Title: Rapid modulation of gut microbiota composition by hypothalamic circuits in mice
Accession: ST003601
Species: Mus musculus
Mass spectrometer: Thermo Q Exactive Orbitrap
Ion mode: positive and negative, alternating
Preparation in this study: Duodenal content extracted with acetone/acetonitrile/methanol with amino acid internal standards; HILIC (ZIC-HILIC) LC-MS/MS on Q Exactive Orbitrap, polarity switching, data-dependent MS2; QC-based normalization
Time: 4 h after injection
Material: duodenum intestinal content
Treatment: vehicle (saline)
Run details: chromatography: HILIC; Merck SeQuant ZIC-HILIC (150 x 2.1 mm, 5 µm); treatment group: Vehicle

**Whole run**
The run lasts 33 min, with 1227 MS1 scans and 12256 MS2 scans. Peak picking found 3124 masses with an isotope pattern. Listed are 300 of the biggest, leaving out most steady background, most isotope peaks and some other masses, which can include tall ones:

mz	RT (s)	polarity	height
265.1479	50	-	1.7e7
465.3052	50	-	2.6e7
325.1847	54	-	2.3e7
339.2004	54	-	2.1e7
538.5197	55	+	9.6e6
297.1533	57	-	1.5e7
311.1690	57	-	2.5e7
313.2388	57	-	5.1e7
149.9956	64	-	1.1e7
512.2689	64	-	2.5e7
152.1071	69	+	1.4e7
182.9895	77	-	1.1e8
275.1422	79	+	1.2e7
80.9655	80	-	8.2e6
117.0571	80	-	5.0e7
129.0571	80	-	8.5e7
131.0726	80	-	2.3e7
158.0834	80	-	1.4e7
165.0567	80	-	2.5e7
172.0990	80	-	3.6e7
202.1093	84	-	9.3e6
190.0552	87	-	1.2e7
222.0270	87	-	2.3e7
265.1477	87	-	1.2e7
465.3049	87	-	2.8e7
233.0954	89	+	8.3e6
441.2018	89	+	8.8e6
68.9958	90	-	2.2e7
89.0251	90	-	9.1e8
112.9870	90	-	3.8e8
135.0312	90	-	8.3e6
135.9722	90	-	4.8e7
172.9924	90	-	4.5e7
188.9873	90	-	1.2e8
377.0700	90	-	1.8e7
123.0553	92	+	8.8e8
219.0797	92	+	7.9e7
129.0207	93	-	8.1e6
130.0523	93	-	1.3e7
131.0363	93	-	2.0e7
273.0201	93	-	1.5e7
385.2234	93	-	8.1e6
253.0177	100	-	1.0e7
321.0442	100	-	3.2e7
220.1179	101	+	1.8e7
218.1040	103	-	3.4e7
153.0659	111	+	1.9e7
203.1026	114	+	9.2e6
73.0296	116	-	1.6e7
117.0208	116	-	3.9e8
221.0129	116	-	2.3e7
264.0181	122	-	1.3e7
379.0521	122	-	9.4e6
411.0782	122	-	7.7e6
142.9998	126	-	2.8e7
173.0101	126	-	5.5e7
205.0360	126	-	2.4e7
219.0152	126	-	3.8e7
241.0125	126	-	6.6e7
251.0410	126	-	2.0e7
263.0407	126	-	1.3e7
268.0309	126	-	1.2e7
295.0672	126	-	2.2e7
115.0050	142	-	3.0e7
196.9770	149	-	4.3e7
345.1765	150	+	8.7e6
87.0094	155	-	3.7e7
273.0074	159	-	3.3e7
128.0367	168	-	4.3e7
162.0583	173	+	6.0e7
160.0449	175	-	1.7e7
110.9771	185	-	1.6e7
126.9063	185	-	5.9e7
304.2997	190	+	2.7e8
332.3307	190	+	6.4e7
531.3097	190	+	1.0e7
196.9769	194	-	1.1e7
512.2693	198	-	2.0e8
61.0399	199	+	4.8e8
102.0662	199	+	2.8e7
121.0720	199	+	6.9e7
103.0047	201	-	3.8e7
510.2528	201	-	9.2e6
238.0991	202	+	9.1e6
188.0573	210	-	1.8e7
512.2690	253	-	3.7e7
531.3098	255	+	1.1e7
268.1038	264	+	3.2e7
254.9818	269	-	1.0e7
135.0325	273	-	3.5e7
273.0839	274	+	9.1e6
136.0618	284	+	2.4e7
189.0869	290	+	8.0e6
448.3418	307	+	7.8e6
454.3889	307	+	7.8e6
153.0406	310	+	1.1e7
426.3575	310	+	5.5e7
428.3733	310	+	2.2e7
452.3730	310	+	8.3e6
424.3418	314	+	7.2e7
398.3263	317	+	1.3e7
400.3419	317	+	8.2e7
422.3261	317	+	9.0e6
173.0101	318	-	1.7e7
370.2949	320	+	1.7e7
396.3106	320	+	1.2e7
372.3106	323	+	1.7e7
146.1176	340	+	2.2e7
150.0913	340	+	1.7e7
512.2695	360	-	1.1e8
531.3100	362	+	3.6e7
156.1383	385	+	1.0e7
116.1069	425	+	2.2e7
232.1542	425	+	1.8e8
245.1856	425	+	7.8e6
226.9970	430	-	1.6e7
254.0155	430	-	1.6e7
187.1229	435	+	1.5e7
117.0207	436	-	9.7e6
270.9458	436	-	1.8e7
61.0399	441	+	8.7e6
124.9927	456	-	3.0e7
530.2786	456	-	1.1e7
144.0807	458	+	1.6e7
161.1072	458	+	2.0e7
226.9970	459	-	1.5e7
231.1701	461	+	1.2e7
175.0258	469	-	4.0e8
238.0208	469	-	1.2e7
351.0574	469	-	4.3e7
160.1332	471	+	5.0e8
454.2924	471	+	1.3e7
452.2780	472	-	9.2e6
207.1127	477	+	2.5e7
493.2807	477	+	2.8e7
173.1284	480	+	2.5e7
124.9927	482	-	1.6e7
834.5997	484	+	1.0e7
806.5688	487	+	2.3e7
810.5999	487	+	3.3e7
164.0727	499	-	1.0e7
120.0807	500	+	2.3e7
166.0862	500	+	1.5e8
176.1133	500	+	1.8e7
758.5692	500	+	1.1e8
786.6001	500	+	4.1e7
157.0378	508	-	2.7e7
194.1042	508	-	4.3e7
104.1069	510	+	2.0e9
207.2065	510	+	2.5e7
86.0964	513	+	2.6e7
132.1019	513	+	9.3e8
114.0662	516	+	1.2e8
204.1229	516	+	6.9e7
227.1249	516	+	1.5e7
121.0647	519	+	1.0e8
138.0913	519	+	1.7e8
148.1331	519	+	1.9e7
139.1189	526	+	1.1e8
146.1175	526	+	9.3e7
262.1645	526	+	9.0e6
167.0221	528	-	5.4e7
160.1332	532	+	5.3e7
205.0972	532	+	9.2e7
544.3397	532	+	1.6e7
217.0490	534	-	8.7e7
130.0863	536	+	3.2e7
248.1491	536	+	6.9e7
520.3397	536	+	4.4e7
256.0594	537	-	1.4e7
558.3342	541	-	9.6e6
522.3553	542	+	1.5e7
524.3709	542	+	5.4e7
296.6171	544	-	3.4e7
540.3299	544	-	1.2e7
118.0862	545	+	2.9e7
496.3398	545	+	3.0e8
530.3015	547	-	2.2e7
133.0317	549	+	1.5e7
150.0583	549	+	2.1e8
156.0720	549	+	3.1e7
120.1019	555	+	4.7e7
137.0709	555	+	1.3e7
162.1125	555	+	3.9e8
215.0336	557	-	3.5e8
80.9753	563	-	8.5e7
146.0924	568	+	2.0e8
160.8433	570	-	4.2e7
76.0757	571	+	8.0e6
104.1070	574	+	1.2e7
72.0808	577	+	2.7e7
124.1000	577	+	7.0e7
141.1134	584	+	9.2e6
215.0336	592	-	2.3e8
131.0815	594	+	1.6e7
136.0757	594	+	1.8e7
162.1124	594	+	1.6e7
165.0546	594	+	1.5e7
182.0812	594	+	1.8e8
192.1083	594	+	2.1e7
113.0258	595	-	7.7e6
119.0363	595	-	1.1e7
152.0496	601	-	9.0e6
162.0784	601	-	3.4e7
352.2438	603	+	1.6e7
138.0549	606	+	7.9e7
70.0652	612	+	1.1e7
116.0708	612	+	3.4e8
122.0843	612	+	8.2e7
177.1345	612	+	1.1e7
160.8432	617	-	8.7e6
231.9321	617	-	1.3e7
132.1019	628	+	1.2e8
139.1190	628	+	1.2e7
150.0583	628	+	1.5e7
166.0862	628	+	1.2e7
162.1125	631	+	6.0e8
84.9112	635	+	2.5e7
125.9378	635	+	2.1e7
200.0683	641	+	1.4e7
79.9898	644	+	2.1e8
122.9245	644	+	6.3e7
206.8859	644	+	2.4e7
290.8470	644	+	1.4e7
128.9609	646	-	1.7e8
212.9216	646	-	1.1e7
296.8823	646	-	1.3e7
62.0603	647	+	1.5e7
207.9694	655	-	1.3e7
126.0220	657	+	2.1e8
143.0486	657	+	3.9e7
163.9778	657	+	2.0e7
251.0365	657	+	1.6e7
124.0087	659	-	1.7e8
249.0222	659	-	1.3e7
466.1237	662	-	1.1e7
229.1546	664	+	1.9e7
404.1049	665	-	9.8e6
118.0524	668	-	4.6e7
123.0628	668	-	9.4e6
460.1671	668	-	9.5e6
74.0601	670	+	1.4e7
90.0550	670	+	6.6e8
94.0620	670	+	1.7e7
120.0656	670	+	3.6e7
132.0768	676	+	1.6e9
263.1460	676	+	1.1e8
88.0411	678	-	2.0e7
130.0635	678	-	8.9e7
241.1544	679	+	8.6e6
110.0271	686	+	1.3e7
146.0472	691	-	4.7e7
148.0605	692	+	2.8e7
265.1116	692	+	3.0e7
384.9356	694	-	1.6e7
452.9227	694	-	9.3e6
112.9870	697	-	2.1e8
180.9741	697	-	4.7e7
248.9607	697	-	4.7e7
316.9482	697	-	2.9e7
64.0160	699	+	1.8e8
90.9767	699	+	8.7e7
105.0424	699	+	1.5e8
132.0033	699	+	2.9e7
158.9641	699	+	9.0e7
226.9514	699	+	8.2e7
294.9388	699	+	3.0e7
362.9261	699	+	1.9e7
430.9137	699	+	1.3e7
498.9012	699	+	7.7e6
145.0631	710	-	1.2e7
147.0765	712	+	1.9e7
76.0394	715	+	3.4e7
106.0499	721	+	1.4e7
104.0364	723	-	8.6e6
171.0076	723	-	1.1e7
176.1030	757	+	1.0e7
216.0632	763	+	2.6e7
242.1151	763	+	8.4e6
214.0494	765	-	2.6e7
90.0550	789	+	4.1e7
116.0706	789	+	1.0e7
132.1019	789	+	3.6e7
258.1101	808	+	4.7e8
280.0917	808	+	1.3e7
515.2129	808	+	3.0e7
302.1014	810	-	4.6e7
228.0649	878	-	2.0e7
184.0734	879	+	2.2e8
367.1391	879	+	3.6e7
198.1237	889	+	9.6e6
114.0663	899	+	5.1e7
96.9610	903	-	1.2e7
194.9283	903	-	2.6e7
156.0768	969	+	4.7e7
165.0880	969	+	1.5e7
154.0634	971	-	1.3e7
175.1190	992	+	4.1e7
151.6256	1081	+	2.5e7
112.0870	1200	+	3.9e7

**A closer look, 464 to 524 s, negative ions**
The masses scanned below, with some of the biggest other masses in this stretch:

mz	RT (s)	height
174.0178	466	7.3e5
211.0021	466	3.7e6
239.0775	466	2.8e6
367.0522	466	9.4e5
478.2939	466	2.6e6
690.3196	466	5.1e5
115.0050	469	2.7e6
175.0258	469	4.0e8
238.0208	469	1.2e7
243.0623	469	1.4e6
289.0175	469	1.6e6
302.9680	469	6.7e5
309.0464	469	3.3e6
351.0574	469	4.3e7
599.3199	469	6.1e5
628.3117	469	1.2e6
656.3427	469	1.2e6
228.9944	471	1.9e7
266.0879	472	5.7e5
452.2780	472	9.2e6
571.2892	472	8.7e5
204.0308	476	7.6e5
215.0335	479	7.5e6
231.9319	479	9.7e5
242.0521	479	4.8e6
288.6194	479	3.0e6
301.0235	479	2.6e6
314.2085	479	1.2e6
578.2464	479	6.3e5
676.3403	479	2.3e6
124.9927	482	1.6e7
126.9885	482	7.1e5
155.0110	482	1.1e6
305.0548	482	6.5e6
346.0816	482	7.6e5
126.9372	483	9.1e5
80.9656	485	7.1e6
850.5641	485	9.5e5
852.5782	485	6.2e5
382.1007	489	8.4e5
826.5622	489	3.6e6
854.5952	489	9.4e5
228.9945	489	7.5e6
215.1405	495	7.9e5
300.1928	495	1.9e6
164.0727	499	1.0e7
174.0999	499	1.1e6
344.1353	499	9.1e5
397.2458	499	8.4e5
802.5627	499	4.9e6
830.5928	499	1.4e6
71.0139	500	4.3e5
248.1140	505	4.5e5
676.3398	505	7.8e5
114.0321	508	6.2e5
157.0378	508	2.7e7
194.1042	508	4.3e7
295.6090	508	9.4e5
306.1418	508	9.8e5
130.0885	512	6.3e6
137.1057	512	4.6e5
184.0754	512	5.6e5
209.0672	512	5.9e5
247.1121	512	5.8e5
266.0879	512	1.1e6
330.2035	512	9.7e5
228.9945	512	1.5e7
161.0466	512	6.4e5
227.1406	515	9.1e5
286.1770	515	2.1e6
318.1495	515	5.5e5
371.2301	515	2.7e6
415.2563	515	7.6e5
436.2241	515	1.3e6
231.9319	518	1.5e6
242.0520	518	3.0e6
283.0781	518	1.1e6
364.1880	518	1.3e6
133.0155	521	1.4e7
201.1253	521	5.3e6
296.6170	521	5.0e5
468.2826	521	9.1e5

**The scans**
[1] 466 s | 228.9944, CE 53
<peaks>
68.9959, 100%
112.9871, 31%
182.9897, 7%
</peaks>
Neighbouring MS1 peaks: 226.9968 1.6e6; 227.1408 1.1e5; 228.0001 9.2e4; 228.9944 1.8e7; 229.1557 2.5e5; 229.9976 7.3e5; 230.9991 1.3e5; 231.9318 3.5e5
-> Best ion formula, uncertain: C4H3F6O4-. (p = 0.84).
Fragment ions: 182.9897: C3HF6O2- (CH2O2 lost); 68.9959: CF3-

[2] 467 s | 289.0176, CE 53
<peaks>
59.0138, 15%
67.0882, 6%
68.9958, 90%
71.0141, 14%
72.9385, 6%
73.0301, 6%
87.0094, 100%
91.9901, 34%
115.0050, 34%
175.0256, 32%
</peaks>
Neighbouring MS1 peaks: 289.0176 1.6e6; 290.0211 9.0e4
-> [M+CF3COO]- of C6H8O6; probably Ascorbic acid, O=C1OC(C(O)CO)C(O)=C1O or a near isomer. This ion alone may not settle the call. (p = 0.73).
Fragment ions: 87.0094: C3H3O3-; 73.0301: C3H5O2-; 71.0141: C3H3O2-; 68.9958: CF3-; 59.0138: C2H3O2-

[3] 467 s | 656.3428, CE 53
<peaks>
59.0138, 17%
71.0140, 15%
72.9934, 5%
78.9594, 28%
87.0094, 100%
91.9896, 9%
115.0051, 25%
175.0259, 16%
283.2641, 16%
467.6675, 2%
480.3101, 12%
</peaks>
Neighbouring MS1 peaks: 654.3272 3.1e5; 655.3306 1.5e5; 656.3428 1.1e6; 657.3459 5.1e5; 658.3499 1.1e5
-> Precursor loses C6H8O6 to 480.3101. Small ions: 72.9934 C2HO3-, 71.0140 C3H3O2-, 59.0138 C2H3O2-.

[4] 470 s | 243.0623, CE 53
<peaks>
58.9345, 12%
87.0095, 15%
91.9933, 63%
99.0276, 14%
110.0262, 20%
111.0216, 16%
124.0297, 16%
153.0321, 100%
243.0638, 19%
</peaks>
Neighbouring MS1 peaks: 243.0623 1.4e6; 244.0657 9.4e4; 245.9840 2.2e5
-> [M-H]- of C9H12N2O6; best candidate, uncertain: Pseudouridine, O=c1[nH]cc(C2OC(CO)C(O)C2O)c(=O)[nH]1. Much of the strong signal is not assigned to this ion.

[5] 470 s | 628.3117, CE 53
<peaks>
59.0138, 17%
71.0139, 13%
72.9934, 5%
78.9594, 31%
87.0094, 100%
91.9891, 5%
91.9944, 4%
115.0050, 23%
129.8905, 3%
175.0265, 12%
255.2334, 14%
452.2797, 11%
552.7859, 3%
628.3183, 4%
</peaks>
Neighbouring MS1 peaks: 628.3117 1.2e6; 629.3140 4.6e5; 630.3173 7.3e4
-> Precursor loses C6H8O6 to 452.2797. Small ions: 72.9934 C2HO3-, 71.0139 C3H3O2-, 59.0138 C2H3O2-.

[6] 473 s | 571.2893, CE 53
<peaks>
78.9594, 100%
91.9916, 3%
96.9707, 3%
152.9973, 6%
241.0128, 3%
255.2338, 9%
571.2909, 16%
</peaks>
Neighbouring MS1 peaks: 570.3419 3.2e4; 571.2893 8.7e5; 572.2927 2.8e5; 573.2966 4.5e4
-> Likely the lipid LPI 16:0 (C25H49O12P, [M-H]-). A better scan would help confirm this. (p = 0.77).
Fragment ions: 571.2909: C25H48O12P- precursor; 255.2338: C16H31O2-; 78.9594: O3P-

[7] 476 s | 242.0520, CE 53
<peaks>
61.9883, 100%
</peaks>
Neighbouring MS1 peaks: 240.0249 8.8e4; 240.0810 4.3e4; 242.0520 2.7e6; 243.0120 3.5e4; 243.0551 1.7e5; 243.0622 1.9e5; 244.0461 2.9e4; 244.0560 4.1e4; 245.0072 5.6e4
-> Best ion formula, uncertain: C6H12NO9-. A better scan would help confirm this. (p = 0.72)

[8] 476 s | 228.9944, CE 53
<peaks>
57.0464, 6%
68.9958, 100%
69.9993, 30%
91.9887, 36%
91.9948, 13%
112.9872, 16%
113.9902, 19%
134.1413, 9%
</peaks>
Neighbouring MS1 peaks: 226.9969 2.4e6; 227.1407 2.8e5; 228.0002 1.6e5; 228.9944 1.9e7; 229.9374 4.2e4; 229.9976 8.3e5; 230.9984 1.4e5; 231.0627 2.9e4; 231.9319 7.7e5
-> Ion formula C4H3F6O4-; adduct and structure open. A better scan would help confirm this.

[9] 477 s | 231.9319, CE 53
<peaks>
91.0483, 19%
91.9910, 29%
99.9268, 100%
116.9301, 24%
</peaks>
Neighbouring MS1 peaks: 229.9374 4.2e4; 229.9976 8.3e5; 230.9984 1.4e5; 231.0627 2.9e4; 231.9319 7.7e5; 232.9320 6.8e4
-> Likely inorganic or metal-containing ion. (p = 0.65)

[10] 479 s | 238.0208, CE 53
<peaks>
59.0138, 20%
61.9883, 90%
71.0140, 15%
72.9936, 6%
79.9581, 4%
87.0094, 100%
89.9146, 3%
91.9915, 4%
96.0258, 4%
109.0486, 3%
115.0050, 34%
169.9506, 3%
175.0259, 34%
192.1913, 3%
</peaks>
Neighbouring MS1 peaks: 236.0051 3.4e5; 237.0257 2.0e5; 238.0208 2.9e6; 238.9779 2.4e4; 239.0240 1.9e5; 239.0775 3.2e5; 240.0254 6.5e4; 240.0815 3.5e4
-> This mass peaks at the same time as that of scan 2, and the two masses fit one molecule, C6H8O6, as [M+CF3COO]- there and [M+NO3]- here. That would make the ion C6H8NO9-.
Fragment ions: 87.0094: C3H3O3-; 72.9936: C2HO3-; 71.0140: C3H3O2-; 59.0138: C2H3O2-

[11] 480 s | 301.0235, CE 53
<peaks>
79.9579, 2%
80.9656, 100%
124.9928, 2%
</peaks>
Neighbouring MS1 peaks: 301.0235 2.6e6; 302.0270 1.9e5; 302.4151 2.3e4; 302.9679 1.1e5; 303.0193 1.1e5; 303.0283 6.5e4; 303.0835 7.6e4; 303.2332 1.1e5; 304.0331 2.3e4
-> C8H13O10S-; most likely C8H14O10S as [M-H]-. No structure assigned. (p = 0.74).
Fragment ions: 80.9656: HO3S-

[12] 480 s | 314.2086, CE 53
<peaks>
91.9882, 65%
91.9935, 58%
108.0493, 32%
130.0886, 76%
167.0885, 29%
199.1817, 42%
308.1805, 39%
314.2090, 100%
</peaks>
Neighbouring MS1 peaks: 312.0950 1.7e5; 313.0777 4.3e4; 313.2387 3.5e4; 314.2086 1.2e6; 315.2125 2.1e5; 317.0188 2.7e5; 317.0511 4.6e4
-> Best ion formula, uncertain: C15H28N3O4-. A better scan would help confirm this. Much of the strong signal is not assigned to this ion.

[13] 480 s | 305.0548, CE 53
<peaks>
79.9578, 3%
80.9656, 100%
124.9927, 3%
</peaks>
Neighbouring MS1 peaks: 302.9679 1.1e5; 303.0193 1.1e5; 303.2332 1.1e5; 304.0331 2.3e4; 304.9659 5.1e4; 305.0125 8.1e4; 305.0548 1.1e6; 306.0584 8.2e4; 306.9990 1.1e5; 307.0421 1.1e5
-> Ranked ion formulas (unconfirmed): C8H17O10S- 0.47.

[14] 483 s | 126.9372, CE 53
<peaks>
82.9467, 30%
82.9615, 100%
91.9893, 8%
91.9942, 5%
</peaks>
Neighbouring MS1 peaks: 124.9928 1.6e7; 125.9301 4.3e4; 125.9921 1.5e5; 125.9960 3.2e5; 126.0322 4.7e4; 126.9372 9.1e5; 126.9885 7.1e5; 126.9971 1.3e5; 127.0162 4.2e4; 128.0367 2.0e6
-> Likely inorganic or metal-containing ion. (p = 0.80) The spectrum may be mixed.

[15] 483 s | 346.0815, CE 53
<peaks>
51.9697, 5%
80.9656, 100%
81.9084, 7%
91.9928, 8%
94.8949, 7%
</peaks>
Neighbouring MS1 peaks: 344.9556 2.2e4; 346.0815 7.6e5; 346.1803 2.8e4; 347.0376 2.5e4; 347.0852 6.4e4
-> Ranked ion formulas (unconfirmed): C10H20NO10S- 0.08.

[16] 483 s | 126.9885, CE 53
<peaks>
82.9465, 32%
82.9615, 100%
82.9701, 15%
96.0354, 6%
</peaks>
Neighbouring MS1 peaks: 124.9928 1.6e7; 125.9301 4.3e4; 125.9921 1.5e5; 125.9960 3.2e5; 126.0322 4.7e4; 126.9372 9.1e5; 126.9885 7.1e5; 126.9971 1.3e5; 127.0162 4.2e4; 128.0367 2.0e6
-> Likely inorganic or metal-containing ion. (p = 0.80) The spectrum may be mixed.

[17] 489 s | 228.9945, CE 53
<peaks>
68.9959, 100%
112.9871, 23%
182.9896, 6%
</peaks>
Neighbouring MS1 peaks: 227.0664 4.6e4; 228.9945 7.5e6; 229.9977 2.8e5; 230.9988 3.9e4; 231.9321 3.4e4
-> Best ion formula, uncertain: C4H3F6O4-. (p = 0.84).
Fragment ions: 182.9896: C3HF6O2- (CH2O2 lost); 68.9959: CF3-

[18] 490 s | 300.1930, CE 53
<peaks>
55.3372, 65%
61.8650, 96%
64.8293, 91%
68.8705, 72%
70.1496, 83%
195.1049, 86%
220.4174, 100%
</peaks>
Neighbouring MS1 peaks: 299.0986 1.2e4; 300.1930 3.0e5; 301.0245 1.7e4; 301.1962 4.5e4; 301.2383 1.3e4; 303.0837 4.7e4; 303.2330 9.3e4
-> Ion formula C14H26N3O4-; adduct and structure open. A better scan would help confirm this. Much of the strong signal is not assigned to this ion.

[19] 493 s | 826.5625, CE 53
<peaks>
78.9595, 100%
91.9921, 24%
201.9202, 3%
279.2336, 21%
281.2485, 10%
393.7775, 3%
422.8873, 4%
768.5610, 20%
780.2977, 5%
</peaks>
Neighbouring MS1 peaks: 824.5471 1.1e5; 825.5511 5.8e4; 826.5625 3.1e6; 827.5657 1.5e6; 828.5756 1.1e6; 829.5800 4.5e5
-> Best ion formula, uncertain: C45H81NO10P-. A better scan would help confirm this. (p = 0.69).
Fragment ions: 281.2485: C18H33O2-; 279.2336: C18H31O2-; 78.9595: O3P-

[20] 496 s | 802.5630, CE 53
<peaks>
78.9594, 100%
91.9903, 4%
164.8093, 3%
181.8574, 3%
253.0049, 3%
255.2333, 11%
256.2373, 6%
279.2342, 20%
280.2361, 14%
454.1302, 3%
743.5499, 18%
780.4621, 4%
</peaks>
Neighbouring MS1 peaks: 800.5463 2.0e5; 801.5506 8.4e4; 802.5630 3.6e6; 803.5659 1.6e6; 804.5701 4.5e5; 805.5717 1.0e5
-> C43H81NO10P-; most likely C42H80NO8P as [M+HCOO]-. No structure assigned. (p = 0.82). Class: Glycerophospholipids. A better scan would help confirm this.
Fragment ions: 743.5499: C41H78NO8P-•; 279.2342: C18H31O2-; 255.2333: C16H31O2-; 78.9594: O3P-

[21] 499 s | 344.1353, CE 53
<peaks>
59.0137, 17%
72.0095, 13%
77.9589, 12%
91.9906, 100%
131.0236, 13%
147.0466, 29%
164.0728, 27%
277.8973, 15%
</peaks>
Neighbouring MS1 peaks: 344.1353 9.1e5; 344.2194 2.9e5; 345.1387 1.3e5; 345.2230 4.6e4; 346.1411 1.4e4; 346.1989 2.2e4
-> Best ion formula, uncertain: C15H22NO8-. (p = 0.66).
Fragment ions: 164.0728: C9H10NO2-; 72.0095: C2H2NO2-; 59.0137: C2H3O2-
Candidates, with the chance of each: O=C(O)C(Cc1ccccc1)NC(O)C(O)C(O)C(O)C(O)CO as [M-H]-: 11%; COc1cccc(NC2C(O)C(CO)OC(OC)C2O)c1 as [M+HCOO]-: 5%; COc1ccc(NC2C(O)C(CO)OC(OC)C2O)cc1 as [M+HCOO]-: 3%; not listed: 81%

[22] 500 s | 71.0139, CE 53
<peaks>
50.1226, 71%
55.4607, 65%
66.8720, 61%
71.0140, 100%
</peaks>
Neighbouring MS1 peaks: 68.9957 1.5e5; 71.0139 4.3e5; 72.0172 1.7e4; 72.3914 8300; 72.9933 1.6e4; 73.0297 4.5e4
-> Ion formula C3H3O2-; adduct and structure open. A better scan would help confirm this. Much of the strong signal is not assigned to this ion.

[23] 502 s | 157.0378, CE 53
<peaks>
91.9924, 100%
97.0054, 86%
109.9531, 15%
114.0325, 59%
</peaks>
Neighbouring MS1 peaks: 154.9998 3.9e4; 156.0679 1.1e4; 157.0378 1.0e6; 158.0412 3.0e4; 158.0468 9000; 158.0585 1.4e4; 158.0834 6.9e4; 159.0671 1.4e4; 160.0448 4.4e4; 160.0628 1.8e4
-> Best ion formula, uncertain: C4H5N4O3-. Much of the strong signal is not assigned to this ion.

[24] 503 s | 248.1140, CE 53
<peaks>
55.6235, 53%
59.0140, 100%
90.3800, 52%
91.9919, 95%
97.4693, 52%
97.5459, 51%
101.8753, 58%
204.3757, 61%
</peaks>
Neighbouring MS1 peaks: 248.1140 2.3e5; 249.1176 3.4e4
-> Best ion formula, uncertain: C10H18NO6-. Much of the strong signal is not assigned to this ion.

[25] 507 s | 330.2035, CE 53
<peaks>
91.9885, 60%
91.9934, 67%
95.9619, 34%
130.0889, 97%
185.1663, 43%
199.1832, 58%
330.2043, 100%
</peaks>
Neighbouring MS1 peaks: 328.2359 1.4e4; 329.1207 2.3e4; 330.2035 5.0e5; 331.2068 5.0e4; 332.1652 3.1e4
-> Ion formula C15H28N3O5-; adduct and structure open. A better scan would help confirm this. Much of the strong signal is not assigned to this ion.

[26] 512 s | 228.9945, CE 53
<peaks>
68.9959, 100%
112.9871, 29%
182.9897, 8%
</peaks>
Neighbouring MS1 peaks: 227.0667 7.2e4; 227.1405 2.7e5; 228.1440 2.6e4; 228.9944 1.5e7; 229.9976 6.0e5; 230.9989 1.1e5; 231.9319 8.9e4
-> Best ion formula, uncertain: C4H3F6O4-. (p = 0.84).
Fragment ions: 182.9897: C3HF6O2- (CH2O2 lost); 68.9959: CF3-

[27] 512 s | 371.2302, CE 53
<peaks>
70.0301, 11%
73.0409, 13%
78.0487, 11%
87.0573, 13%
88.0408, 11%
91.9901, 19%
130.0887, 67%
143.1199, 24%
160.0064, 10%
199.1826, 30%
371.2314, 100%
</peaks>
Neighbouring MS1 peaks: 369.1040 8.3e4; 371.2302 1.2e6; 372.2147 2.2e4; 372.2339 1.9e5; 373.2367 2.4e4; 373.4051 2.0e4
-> C17H31N4O5-; most likely C17H32N4O5 as [M-H]-. No structure assigned. (p = 0.77). Class: Polypeptides.
Fragment ions: 371.2314: C17H31N4O5- precursor; 199.1826: C11H23N2O-; 143.1199: C7H15N2O-; 88.0408: C3H6NO2-; 87.0573: C3H7N2O-; 73.0409: C2H5N2O-; 70.0301: C3H4NO-

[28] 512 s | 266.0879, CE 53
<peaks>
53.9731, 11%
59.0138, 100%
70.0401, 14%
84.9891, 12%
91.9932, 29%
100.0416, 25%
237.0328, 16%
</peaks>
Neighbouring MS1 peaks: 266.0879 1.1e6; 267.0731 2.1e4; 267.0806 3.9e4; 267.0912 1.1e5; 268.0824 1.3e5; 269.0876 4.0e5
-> Best ion formula, uncertain: C9H16NO8-. A better scan would help confirm this.

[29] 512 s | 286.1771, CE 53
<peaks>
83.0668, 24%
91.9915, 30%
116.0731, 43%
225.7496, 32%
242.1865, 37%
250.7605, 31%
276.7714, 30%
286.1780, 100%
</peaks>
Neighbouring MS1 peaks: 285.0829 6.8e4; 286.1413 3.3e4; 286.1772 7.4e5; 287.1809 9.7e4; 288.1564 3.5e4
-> Ion formula C13H24N3O4-; adduct and structure open. A better scan would help confirm this.

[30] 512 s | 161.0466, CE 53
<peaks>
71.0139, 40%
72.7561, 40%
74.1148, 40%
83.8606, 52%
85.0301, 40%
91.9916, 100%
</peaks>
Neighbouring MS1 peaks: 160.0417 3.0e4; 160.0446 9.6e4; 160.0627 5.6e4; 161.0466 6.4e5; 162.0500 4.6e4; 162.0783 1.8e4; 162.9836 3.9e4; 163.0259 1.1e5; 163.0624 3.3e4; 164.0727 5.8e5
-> C6H9O5-; most likely C6H10O5 as [M-H]-. No structure assigned.

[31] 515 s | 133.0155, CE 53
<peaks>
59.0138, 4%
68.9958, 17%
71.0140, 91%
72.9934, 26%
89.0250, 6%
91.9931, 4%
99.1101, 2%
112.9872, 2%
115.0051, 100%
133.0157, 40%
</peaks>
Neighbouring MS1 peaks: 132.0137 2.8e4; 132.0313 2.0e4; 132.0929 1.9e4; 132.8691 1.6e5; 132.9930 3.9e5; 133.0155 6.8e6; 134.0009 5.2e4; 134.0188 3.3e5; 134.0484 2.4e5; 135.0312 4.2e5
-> Best ion formula, uncertain: C5HN4O-. A better scan would help confirm this.

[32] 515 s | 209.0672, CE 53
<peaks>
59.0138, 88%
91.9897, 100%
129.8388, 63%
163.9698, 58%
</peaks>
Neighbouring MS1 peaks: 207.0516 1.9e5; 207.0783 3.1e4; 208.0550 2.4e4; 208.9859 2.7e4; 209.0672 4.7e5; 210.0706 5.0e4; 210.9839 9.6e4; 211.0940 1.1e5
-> Best ion formula, uncertain: C7H13O7-. A better scan would help confirm this. (p = 0.76).
Fragment ions: 59.0138: C2H3O2-

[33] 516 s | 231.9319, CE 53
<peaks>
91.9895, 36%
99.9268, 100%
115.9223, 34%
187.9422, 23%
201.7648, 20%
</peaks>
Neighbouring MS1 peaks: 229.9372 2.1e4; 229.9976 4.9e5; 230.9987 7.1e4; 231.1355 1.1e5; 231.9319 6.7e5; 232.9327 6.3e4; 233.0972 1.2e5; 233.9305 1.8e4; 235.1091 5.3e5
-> Likely inorganic or metal-containing ion. (p = 0.65)

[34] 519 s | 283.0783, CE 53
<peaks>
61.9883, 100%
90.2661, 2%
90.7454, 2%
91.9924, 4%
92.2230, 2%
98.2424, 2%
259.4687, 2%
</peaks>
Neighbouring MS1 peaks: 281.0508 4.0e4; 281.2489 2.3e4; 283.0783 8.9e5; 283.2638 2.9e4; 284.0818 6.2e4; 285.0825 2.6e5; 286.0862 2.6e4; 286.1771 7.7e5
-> Best ion formula, uncertain: C8H15N2O9-. A better scan would help confirm this. (p = 0.77)

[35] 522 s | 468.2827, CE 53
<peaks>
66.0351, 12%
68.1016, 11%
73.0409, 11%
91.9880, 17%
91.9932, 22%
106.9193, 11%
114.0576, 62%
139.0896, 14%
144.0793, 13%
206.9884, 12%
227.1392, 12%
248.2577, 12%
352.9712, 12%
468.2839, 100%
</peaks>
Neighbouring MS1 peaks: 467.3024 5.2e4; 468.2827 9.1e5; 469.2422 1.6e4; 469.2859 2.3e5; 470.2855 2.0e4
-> Small ions: 73.0409 C2H5N2O-, 66.0351 C4H4N-.

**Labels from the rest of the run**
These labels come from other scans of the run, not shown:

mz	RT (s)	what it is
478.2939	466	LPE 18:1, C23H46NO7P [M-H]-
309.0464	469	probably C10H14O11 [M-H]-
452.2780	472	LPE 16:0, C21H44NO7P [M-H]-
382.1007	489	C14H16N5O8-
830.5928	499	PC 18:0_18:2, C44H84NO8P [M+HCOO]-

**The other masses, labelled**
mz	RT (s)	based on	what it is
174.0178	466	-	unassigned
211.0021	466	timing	probably [M+Cl]- of the molecule that gives 289.0175 (likely Ascorbic acid or an isomer)
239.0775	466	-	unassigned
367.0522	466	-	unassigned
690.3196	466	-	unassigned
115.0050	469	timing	probably an in-source fragment of the molecule that gives 289.0175 (likely Ascorbic acid or an isomer)
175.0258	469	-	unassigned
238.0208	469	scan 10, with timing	probably [M+NO3]- of the molecule that gives 289.0175 (likely Ascorbic acid or an isomer)
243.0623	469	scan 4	tentatively Pseudouridine, C9H12N2O6 [M-H]- (the spectrum may be mixed)
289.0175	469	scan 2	likely Ascorbic acid or an isomer, C6H8O6 [M+CF3COO]-
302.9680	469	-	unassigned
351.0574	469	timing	probably [2M-H]- of the molecule that gives 289.0175 (likely Ascorbic acid or an isomer)
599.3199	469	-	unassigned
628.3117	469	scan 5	unassigned
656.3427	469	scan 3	unassigned
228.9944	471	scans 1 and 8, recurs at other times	tentatively C4H3F6O4- (perhaps background, or a peak's tail)
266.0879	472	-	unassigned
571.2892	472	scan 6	likely LPI 16:0, C25H49O12P [M-H]-
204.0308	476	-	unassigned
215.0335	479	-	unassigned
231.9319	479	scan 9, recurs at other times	probably an inorganic or metal-containing ion (perhaps background, or a peak's tail)
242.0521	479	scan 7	tentatively C6H12NO9-
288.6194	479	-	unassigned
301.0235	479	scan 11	probably C8H14O10S [M-H]-
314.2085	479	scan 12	tentatively C15H28N3O4- (the spectrum may be mixed)
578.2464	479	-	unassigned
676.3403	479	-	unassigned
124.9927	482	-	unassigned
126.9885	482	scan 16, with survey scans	probably an isotope peak of 124.9927
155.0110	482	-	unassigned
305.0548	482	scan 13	unassigned
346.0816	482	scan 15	unassigned
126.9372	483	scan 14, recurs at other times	probably an inorganic or metal-containing ion (perhaps background, or a peak's tail)
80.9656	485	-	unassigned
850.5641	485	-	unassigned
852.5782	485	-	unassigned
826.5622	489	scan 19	tentatively C45H81NO10P-
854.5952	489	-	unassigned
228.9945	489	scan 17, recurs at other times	tentatively C4H3F6O4- (perhaps background, or a peak's tail)
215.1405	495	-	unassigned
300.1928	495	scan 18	probably C14H26N3O4- (the spectrum may be mixed)
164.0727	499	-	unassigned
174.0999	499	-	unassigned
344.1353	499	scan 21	tentatively C15H22NO8-
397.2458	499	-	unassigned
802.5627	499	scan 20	probably C42H80NO8P [M+HCOO]-
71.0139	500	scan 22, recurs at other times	probably C3H3O2- (the spectrum may be mixed) (perhaps background, or a peak's tail)
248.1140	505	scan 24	tentatively C10H18NO6- (the spectrum may be mixed)
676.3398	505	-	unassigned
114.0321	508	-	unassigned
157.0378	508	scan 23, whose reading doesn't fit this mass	unassigned
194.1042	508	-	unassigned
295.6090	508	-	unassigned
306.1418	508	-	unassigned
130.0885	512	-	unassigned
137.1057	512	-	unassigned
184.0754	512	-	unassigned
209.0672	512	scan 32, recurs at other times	tentatively C7H13O7- (perhaps background, or a peak's tail)
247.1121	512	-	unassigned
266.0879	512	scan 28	tentatively C9H16NO8-
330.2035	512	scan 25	probably C15H28N3O5- (the spectrum may be mixed)
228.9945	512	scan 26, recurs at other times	tentatively C4H3F6O4- (perhaps background, or a peak's tail)
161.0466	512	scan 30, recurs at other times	probably C6H10O5 [M-H]- (perhaps background, or a peak's tail)
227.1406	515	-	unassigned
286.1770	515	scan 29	probably C13H24N3O4-
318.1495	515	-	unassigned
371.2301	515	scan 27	probably C17H32N4O5 [M-H]-
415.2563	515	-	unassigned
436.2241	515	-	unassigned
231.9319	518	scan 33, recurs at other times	probably an inorganic or metal-containing ion (perhaps background, or a peak's tail)
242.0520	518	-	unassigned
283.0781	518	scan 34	tentatively C8H15N2O9-
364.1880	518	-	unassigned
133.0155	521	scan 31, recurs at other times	tentatively C5HN4O- (perhaps background, or a peak's tail)
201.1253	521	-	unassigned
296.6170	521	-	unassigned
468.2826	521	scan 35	unassigned

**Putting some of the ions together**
- At 469 s, 5 masses probably come from one molecule, likely Ascorbic acid or an isomer (C6H8O6): 289.0175 [M+CF3COO]-, 211.0021 [M+Cl]-, 238.0208 [M+NO3]-, 351.0574 [2M-H]- and 115.0050 fragment.